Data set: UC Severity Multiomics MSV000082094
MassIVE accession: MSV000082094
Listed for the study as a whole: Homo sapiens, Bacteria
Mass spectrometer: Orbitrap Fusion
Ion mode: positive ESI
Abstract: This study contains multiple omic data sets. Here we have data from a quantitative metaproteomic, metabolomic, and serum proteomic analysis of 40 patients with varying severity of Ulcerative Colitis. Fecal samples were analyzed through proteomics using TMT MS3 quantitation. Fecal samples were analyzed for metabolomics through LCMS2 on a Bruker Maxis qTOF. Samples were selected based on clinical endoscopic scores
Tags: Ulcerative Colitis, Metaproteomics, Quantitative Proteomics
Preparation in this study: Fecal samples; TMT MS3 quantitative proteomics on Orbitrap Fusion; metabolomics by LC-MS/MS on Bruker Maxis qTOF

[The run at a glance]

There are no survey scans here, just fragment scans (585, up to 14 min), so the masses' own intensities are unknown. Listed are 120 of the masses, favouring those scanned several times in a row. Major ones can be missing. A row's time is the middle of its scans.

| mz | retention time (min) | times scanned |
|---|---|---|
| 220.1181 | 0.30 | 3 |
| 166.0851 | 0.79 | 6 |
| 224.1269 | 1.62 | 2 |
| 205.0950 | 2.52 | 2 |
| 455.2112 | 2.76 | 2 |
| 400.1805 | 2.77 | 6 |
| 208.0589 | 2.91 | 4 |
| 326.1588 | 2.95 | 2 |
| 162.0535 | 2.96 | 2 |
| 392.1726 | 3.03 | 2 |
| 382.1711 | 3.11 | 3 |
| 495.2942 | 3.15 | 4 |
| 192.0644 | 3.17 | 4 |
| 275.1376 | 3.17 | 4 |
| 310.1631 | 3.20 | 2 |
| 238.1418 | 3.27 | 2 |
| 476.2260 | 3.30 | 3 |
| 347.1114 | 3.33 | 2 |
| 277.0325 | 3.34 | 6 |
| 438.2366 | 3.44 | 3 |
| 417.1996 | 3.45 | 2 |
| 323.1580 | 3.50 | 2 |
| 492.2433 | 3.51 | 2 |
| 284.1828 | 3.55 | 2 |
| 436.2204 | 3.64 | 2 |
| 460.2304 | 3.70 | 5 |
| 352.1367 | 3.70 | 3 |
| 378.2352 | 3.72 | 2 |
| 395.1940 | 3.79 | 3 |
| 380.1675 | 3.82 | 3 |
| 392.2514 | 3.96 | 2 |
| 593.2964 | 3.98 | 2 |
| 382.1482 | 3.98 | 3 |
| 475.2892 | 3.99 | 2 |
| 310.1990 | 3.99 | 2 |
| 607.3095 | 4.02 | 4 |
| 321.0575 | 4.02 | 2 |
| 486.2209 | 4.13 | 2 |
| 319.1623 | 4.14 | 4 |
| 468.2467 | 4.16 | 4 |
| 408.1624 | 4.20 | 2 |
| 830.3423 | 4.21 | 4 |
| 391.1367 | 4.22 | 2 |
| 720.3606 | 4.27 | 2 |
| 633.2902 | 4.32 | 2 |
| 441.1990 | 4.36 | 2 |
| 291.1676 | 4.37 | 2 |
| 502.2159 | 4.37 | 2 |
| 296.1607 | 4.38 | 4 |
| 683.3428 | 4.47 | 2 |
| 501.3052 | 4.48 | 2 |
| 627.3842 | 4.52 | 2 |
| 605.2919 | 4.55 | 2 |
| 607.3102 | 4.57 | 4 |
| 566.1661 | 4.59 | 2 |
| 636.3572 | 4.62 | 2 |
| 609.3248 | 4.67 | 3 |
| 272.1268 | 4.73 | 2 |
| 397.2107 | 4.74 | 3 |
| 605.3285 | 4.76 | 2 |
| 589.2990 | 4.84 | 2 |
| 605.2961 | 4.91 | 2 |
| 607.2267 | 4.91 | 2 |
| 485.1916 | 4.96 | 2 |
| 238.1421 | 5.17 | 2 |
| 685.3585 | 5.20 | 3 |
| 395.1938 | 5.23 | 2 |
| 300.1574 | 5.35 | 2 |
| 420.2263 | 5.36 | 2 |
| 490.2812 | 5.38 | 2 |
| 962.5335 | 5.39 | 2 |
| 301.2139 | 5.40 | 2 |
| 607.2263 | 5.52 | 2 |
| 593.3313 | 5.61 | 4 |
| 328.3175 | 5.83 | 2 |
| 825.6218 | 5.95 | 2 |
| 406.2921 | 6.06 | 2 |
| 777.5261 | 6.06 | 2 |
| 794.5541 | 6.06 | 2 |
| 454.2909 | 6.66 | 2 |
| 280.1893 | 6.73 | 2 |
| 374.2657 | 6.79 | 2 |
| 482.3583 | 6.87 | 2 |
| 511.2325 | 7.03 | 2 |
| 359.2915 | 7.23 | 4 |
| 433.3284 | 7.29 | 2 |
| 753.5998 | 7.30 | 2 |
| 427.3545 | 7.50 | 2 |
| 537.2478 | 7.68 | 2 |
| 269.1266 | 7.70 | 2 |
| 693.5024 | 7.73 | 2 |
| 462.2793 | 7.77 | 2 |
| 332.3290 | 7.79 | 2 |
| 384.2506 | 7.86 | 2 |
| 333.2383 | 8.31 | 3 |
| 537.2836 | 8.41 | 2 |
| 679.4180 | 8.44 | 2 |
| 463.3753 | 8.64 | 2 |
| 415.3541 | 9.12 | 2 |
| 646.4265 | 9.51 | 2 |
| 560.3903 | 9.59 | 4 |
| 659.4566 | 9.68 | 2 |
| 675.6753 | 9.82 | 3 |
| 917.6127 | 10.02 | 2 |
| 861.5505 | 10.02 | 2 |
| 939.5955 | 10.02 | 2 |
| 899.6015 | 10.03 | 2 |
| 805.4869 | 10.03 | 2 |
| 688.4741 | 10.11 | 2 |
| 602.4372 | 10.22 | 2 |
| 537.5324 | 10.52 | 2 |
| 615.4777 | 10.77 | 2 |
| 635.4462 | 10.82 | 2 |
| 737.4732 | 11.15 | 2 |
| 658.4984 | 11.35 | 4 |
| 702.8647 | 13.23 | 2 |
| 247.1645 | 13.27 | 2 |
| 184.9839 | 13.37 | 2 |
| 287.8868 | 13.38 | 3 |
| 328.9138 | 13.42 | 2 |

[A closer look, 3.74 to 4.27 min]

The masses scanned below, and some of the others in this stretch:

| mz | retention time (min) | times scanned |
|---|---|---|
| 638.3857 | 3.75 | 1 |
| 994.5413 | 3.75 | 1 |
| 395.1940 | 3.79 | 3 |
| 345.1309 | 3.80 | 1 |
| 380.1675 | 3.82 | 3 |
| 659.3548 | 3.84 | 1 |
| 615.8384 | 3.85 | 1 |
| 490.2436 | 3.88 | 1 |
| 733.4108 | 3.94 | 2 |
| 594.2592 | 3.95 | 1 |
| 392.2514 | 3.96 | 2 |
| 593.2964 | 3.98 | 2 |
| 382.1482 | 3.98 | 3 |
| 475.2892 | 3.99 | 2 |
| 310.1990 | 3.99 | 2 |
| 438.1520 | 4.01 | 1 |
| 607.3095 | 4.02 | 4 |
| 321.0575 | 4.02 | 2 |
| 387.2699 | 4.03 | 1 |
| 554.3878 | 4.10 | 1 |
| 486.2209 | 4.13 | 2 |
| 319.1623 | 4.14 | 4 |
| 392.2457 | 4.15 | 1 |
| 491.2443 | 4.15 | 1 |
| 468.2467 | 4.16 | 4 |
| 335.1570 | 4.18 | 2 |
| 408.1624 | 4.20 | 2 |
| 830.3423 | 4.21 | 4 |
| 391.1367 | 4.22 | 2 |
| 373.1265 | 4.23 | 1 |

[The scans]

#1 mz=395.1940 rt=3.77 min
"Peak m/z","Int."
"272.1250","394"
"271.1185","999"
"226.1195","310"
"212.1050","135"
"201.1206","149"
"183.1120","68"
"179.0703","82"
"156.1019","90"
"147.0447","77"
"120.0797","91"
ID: Ion C23H27N2O4+, likely [M+H]+ of C23H26N2O4; structure open.
Assigned peaks:
272.1250 C16H18NO3+
271.1185 C16H17NO3+•
226.1195 C12H18O4+•
212.1050 C14H14NO+
183.1120 C9H15N2O2+
179.0703 C10H11O3+
156.1019 C8H14NO2+
120.0797 C8H10N+

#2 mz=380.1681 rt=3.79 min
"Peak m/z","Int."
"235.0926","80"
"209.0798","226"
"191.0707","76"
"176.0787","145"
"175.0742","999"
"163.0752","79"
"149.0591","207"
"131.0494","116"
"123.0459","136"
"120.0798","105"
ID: Ion C19H26NO7+, likely [M+H]+ of C19H25NO7; structure open.
Assigned peaks:
209.0798 C11H13O4+
175.0742 C11H11O2+
163.0752 C10H11O2+
149.0591 C9H9O2+
131.0494 C9H7O+
120.0798 C8H10N+

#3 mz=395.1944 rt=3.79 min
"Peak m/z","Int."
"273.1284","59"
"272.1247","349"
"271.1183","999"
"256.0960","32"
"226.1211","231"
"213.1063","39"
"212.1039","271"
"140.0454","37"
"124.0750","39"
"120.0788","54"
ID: Ion C23H27N2O4+, likely [M+H]+ of C23H26N2O4; structure open. This scan alone may not settle the call.
Assigned peaks:
271.1183 C16H17NO3+•
226.1211 C15H16NO+
212.1039 C11H16O4+•

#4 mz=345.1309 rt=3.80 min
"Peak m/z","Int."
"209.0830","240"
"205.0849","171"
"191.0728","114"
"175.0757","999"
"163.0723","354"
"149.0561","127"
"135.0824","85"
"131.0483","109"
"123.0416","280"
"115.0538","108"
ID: Ion C19H21O6+, likely [M+H]+ of C19H20O6; structure open.

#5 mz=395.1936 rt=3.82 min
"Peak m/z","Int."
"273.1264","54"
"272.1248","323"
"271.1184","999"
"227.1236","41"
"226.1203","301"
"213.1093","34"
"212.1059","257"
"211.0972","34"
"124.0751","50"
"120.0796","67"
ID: Ion C23H27N2O4+, likely [M+H]+ of C23H26N2O4; structure open. This scan alone may not settle the call.
Assigned peaks:
272.1248 C16H18NO3+
271.1184 C16H17NO3+•
226.1203 C15H16NO+
212.1059 C14H14NO+
124.0751 C7H10NO+
120.0796 C8H10N+

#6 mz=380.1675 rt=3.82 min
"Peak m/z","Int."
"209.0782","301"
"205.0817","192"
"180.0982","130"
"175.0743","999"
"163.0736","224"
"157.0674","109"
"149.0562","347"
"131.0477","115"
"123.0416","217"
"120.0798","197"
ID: Ion C19H26NO7+, likely [M+H]+ of C19H25NO7; structure open.
Assigned peaks:
175.0743 C11H11O2+
163.0736 C10H11O2+
131.0477 C9H7O+
120.0798 C8H10N+
Ranked candidates for C19H22O7 [M+NH4]+:
Cochliomycin D, COc1cc(O)c2c(c1)C=CCC(O)C(O)C(=O)C=CCC(C)OC2=O (11%)
something else (89%)

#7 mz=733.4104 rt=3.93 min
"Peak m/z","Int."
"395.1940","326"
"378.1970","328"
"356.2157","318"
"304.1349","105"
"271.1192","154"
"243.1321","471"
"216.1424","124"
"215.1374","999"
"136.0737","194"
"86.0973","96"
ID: Ion C36H57N6O10+, likely [M+H]+ of C36H56N6O10; structure open. This scan alone may not settle the call.
Assigned peaks:
356.2157 C17H30N3O5+
304.1349 C8H22N3O9+
243.1321 C11H19N2O4+
215.1374 C10H19N2O3+
136.0737 C6H8N4+•

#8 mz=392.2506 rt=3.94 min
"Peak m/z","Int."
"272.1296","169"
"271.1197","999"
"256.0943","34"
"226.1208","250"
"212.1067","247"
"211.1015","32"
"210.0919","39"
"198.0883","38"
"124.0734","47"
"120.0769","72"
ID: Best ion formula, uncertain: C21H34N3O4+. This scan alone may not settle the call. Some main peaks are unassigned, so the spectrum may be mixed.

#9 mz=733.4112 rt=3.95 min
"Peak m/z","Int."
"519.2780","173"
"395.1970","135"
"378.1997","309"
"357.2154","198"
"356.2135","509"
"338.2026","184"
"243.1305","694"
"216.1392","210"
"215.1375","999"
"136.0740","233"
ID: Ion C36H57N6O10+, likely [M+H]+ of C36H56N6O10; structure open.
Assigned peaks:
378.1997 C19H28N3O5+
338.2026 C12H28N5O6+
243.1305 C9H17N5O3+•
215.1375 C10H19N2O3+

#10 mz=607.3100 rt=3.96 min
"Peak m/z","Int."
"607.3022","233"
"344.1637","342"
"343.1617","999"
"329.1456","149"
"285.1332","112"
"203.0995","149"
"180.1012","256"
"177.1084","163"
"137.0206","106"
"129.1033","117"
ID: Best ion formula, uncertain: C33H43N4O7+. This scan alone may not settle the call.
Assigned peaks:
607.3022 C33H43N4O7+ precursor
180.1012 C10H14NO2+
137.0206 C5H3N3O2+•

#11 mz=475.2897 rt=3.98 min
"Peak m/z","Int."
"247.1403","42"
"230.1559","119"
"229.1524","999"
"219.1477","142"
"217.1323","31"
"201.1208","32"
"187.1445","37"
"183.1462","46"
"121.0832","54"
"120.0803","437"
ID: The ion is C25H39N4O5+.
Assigned peaks:
229.1524 C11H21N2O3+
219.1477 C13H19N2O+
120.0803 C8H10N+

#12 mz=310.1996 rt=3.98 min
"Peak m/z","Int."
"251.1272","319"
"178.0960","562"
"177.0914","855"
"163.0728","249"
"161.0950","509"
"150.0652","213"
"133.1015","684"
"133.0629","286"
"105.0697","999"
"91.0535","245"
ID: The ion is C17H28NO4+.
Assigned peaks:
251.1272 C14H19O4+ (loss of C3H9N)
161.0950 C11H13O+
133.1015 C10H13+
105.0697 C8H9+
91.0535 C7H7+

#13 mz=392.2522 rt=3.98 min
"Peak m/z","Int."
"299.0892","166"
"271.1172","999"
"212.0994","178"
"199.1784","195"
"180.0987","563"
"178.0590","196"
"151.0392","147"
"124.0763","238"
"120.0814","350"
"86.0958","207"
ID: Best ion formula, uncertain: C21H34N3O4+. This scan alone may not settle the call.

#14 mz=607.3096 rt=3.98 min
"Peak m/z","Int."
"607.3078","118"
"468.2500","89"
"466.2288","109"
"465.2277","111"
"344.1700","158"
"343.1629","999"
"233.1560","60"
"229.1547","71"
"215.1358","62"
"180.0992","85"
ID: Best ion formula, uncertain: C33H43N4O7+.
Assigned peaks:
607.3078 C33H43N4O7+ precursor
466.2288 C26H32N3O5+
344.1700 C16H26NO7+
343.1629 C19H23N2O4+
229.1547 C11H21N2O3+

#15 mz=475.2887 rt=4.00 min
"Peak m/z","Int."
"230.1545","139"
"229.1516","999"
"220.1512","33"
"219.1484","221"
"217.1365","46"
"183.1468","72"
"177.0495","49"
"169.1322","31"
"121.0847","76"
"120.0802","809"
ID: The ion is C25H39N4O5+.

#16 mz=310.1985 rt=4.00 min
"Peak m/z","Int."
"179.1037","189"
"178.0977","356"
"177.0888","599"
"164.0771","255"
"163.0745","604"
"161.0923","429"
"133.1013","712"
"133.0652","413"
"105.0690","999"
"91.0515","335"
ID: The ion is C17H28NO4+.
Assigned peaks:
178.0977 C11H14O2+•
177.0888 C11H13O2+
163.0745 C10H11O2+
133.1013 C10H13+
133.0652 C9H9O+
105.0690 C8H9+

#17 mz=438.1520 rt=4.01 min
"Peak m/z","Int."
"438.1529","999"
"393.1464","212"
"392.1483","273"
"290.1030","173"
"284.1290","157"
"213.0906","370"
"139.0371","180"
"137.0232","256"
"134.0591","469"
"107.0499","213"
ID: Losses from the precursor: CH2O2 to 392.1483. Candidate ion formulas, none certain: C16H28N3O9S+ 0.30.

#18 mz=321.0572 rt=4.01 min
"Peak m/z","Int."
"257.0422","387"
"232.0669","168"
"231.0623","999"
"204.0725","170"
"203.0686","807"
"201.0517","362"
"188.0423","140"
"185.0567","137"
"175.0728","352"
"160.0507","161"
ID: [M+H]+ of C15H12O8; best candidate, uncertain: alternarian acid, COc1cc(O)c(C(=O)O)c(-c2c(C)cc(C(=O)O)oc2=O)c1. This scan alone may not settle the call.
Assigned peaks:
257.0422 C14H9O5+ (loss of CH2O2 + H2O)
231.0623 C13H11O4+ (loss of C2H2O4)
203.0686 C12H11O3+
160.0507 C10H8O2+•
Ranked candidates for C15H12O8 [M+H]+:
alternarian acid, COc1cc(O)c(C(=O)O)c(-c2c(C)cc(C(=O)O)oc2=O)c1 (50%)
Alternatain B, COc1cc(O)c(C(=O)O)c(-c2cc(=O)oc(C(=O)O)c2C)c1 (5%)
COc1cc(O)cc(-c2c(C)cc(C(=O)O)oc2=O)c1C(=O)O (4%)
something else (41%)

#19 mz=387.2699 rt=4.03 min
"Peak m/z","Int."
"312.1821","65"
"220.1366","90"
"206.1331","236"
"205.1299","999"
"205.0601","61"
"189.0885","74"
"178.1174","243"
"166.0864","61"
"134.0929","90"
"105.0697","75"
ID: The ion is C20H36N4NaO2+. This scan alone may not settle the call.
Assigned peaks:
205.1299 C10H18N2NaO+
166.0864 C9H12NO2+
134.0929 C7H13NNa+
105.0697 C8H9+

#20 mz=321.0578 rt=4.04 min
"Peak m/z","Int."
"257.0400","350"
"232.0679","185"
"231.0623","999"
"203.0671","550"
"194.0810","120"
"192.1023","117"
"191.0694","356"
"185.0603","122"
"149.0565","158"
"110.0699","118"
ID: [M+H]+ of C15H12O8; best candidate, uncertain: alternarian acid, COc1cc(O)c(C(=O)O)c(-c2c(C)cc(C(=O)O)oc2=O)c1. Some main peaks are unassigned, so the spectrum may be mixed.

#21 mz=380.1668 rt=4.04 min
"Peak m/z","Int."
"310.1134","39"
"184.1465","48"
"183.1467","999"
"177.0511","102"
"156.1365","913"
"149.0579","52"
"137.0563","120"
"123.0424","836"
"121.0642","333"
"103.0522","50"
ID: Best ion formula, uncertain: C19H26NO7+.
Assigned peaks:
156.1365 C9H18NO+
149.0579 C9H9O2+
123.0424 C7H7O2+
121.0642 C8H9O+

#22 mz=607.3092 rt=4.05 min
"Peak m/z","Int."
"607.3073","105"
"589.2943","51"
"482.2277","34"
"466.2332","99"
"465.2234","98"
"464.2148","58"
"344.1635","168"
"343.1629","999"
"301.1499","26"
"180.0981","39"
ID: Ion C33H43N4O7+, likely [M+H]+ of C33H42N4O7; structure open. Class: Tetrapyrroles and derivatives.
Assigned peaks:
607.3073 C33H43N4O7+ precursor
465.2234 C28H33O6+
464.2148 C26H30N3O5+
343.1629 C19H23N2O4+

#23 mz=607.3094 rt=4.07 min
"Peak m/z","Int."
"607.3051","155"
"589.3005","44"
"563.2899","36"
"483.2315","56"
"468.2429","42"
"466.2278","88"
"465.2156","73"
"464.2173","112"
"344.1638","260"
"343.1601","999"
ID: Ion C33H43N4O7+, likely [M+H]+ of C33H42N4O7; structure open. Class: Tetrapyrroles and derivatives. This scan alone may not settle the call.
Assigned peaks:
607.3051 C33H43N4O7+ precursor
589.3005 C33H41N4O6+ (loss of H2O)
465.2156 C30H29N2O3+
343.1601 C14H23N4O6+

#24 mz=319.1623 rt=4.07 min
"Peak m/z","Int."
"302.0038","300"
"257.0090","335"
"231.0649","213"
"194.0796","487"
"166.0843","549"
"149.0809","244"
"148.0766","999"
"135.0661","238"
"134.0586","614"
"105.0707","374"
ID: The ion is C17H23N2O4+. This scan alone may not settle the call.

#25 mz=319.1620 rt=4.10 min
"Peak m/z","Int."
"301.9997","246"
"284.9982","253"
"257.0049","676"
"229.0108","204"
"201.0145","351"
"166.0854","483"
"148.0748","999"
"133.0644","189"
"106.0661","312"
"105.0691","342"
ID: The ion is C17H23N2O4+. This scan alone may not settle the call.

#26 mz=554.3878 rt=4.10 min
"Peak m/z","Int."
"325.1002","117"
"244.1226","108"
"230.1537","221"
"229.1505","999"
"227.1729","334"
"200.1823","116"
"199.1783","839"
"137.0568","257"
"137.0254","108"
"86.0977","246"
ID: Best ion formula, uncertain: C28H52N5O6+.
Assigned peaks:
244.1226 C5H18N5O6+
137.0568 C6H7N3O+•

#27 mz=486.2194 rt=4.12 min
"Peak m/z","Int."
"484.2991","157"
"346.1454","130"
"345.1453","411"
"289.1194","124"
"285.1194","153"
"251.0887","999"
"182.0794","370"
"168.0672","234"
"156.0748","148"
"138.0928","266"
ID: No annotation.

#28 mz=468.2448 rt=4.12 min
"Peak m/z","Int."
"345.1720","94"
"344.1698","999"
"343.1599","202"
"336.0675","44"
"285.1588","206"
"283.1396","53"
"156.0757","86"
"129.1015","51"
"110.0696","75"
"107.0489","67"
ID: Best ion formula, uncertain: C26H34N3O5+. This scan alone may not settle the call.
Assigned peaks:
344.1698 C19H24N2O4+•
285.1588 C17H21N2O2+
156.0757 C6H10N3O2+
129.1015 C6H13N2O+
110.0696 C5H8N3+
107.0489 C7H7O+

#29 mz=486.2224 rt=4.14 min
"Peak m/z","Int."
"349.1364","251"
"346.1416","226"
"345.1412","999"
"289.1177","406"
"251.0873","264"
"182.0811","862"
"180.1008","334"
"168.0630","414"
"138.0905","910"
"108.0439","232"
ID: No annotation.

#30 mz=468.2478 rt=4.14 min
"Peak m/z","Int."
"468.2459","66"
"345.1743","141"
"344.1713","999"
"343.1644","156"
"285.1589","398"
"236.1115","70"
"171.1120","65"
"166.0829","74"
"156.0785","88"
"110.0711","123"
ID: Best ion formula, uncertain: C26H34N3O5+. This scan alone may not settle the call.
Assigned peaks:
468.2459 C26H34N3O5+ precursor
344.1713 C19H24N2O4+•
343.1644 C19H23N2O4+
285.1589 C17H21N2O2+
171.1120 C8H15N2O2+
110.0711 C5H8N3+

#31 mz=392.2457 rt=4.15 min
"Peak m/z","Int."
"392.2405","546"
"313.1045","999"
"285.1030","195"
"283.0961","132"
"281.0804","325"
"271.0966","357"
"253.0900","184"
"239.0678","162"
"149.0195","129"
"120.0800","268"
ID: Fragments with one fitting formula: 120.0800 C8H10N+.

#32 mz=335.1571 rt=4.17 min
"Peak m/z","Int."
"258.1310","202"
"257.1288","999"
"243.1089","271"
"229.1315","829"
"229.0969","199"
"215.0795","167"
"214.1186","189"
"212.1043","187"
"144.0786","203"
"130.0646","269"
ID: Fragments with one fitting formula: 130.0646 C9H8N+.

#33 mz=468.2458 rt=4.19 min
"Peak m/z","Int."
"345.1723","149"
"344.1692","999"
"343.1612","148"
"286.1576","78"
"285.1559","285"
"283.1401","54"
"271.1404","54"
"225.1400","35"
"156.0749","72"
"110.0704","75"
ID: Best ion formula, uncertain: C26H34N3O5+. May be an in-source fragment.
Assigned peaks:
344.1692 C19H24N2O4+•
343.1612 C19H23N2O4+
285.1559 C14H23NO5+•
156.0749 C6H10N3O2+
110.0704 C5H8N3+

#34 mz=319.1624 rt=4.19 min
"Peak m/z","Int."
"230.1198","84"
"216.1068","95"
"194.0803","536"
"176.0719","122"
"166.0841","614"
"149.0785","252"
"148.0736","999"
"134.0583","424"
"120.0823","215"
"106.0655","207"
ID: The ion is C17H23N2O4+. This scan alone may not settle the call.

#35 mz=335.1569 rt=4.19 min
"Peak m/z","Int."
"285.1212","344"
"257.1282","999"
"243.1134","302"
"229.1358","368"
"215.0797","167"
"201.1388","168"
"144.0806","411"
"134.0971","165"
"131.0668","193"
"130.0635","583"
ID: Best ion formula, uncertain: C20H20N3O2+. The selected precursor is its M+1 isotope peak.

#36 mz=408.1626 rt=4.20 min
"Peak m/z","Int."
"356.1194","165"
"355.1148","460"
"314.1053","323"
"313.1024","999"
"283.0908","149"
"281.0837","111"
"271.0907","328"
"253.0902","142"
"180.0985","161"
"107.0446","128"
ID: Best ion formula, uncertain: C20H26NO8+. This scan alone may not settle the call. Some main peaks are unassigned, so the spectrum may be mixed.

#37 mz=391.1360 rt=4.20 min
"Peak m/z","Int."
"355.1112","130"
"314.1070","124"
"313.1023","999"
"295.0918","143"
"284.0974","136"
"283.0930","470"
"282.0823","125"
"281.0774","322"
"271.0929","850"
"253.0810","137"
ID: Best ion formula, uncertain: C20H23O8+. This scan alone may not settle the call. Some main peaks are unassigned, so the spectrum may be mixed.

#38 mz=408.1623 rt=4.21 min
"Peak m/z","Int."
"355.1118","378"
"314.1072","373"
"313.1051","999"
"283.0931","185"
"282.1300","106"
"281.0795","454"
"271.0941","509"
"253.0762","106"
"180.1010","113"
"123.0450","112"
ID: Best ion formula, uncertain: C20H26NO8+.
Assigned peaks:
313.1051 C18H17O5+
283.0931 C17H15O4+
281.0795 C17H13O4+
271.0941 C16H15O4+
180.1010 C10H14NO2+

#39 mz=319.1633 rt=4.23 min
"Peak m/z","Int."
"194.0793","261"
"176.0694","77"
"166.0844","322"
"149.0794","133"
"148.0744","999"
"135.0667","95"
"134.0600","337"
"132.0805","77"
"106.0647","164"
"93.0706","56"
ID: Ion C17H23N2O4+, likely [M+H]+ of C17H22N2O4; structure open.
Assigned peaks:
194.0793 C10H12NO3+
176.0694 C10H10NO2+
166.0844 C9H12NO2+
148.0744 C9H10NO+
134.0600 C8H8NO+
132.0805 C9H10N+
106.0647 C7H8N+

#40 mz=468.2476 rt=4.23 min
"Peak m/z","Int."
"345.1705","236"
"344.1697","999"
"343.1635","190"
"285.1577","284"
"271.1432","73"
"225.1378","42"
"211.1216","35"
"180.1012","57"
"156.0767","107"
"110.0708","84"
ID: Best ion formula, uncertain: C26H34N3O5+. This spectrum alone may not be enough to confirm it.
Assigned peaks:
344.1697 C19H24N2O4+•
343.1635 C19H23N2O4+
285.1577 C17H21N2O2+
271.1432 C16H19N2O2+
225.1378 C15H17N2+
180.1012 C10H14NO2+
156.0767 C6H10N3O2+
110.0708 C5H8N3+

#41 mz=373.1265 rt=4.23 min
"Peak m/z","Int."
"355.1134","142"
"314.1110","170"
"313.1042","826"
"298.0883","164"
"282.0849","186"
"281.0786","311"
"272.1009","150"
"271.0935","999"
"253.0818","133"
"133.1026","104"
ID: Ion C20H21O7+, likely [M+H]+ of C20H20O7; structure open.
Assigned peaks:
355.1134 C20H19O6+ (loss of H2O)
314.1110 C18H18O5+•
313.1042 C18H17O5+ (loss of C2H4O2)
281.0786 C17H13O4+ (loss of C3H8O3)
271.0935 C16H15O4+

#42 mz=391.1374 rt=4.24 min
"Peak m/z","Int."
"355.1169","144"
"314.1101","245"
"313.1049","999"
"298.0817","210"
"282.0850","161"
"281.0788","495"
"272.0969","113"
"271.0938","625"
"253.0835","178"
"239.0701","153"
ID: Ion C20H23O8+, likely [M+H]+ of C20H22O8; structure open.
Assigned peaks:
355.1169 C20H19O6+ (loss of 2 H2O)
313.1049 C18H17O5+ (loss of C2H6O3)
298.0817 C17H14O5+•
281.0788 C17H13O4+
271.0938 C16H15O4+
253.0835 C16H13O3+
239.0701 C15H11O3+
Ranked candidates for C20H22O8 [M+H]+:
COc1cc(CCC(=O)O)cc(-c2cc(CCC(=O)O)cc(OC)c2O)c1O (29%)
COc1ccc(-c2c(CCC(=O)O)cc(OC)c(OC)c2OC)c(C(=O)O)c1 (4%)
something else (67%)

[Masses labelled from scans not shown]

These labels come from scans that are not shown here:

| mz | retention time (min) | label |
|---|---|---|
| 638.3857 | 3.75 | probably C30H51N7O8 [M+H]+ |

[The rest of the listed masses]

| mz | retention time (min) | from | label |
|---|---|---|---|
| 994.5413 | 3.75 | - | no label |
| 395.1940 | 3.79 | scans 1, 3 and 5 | probably C23H26N2O4 [M+H]+ |
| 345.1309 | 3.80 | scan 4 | probably C19H20O6 [M+H]+ |
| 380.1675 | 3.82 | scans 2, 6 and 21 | probably C19H25NO7 [M+H]+ |
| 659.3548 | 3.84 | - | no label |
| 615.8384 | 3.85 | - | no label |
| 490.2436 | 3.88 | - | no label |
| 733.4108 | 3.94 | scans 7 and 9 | probably C36H56N6O10 [M+H]+ |
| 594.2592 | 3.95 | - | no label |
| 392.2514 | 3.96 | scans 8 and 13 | tentatively C21H34N3O4+ (the spectrum may be mixed) |
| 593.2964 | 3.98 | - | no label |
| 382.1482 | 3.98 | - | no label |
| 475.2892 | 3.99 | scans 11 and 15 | C25H39N4O5+ |
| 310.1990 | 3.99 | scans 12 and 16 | C17H28NO4+ |
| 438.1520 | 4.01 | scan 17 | no label |
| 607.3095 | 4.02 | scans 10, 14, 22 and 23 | probably C33H42N4O7 [M+H]+ |
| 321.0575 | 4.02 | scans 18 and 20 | tentatively alternarian acid, C15H12O8 [M+H]+ |
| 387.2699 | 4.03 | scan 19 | probably C20H36N4NaO2+ |
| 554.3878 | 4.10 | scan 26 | tentatively C28H52N5O6+ |
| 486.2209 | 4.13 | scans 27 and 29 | no label |
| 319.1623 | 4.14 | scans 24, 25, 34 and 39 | probably C17H22N2O4 [M+H]+ |
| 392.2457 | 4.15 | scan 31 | no label |
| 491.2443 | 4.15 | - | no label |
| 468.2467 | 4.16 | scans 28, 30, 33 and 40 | tentatively C26H34N3O5+ |
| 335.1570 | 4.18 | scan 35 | perhaps an isotope peak of C20H20N3O2+ |
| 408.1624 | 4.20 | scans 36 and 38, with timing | probably [M+NH4]+ of the molecule that gives 391.1367 (C20H22O8) |
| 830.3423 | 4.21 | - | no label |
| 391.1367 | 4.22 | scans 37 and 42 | probably C20H22O8 [M+H]+ |
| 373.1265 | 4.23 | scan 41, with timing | probably [M+H-H2O]+ of the molecule that gives 391.1367 (C20H22O8) |

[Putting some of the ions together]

- At 4.22 min, 3 masses probably come from one molecule, C20H22O8: 391.1367 [M+H]+, 408.1624 [M+NH4]+ and 373.1265 [M+H-H2O]+.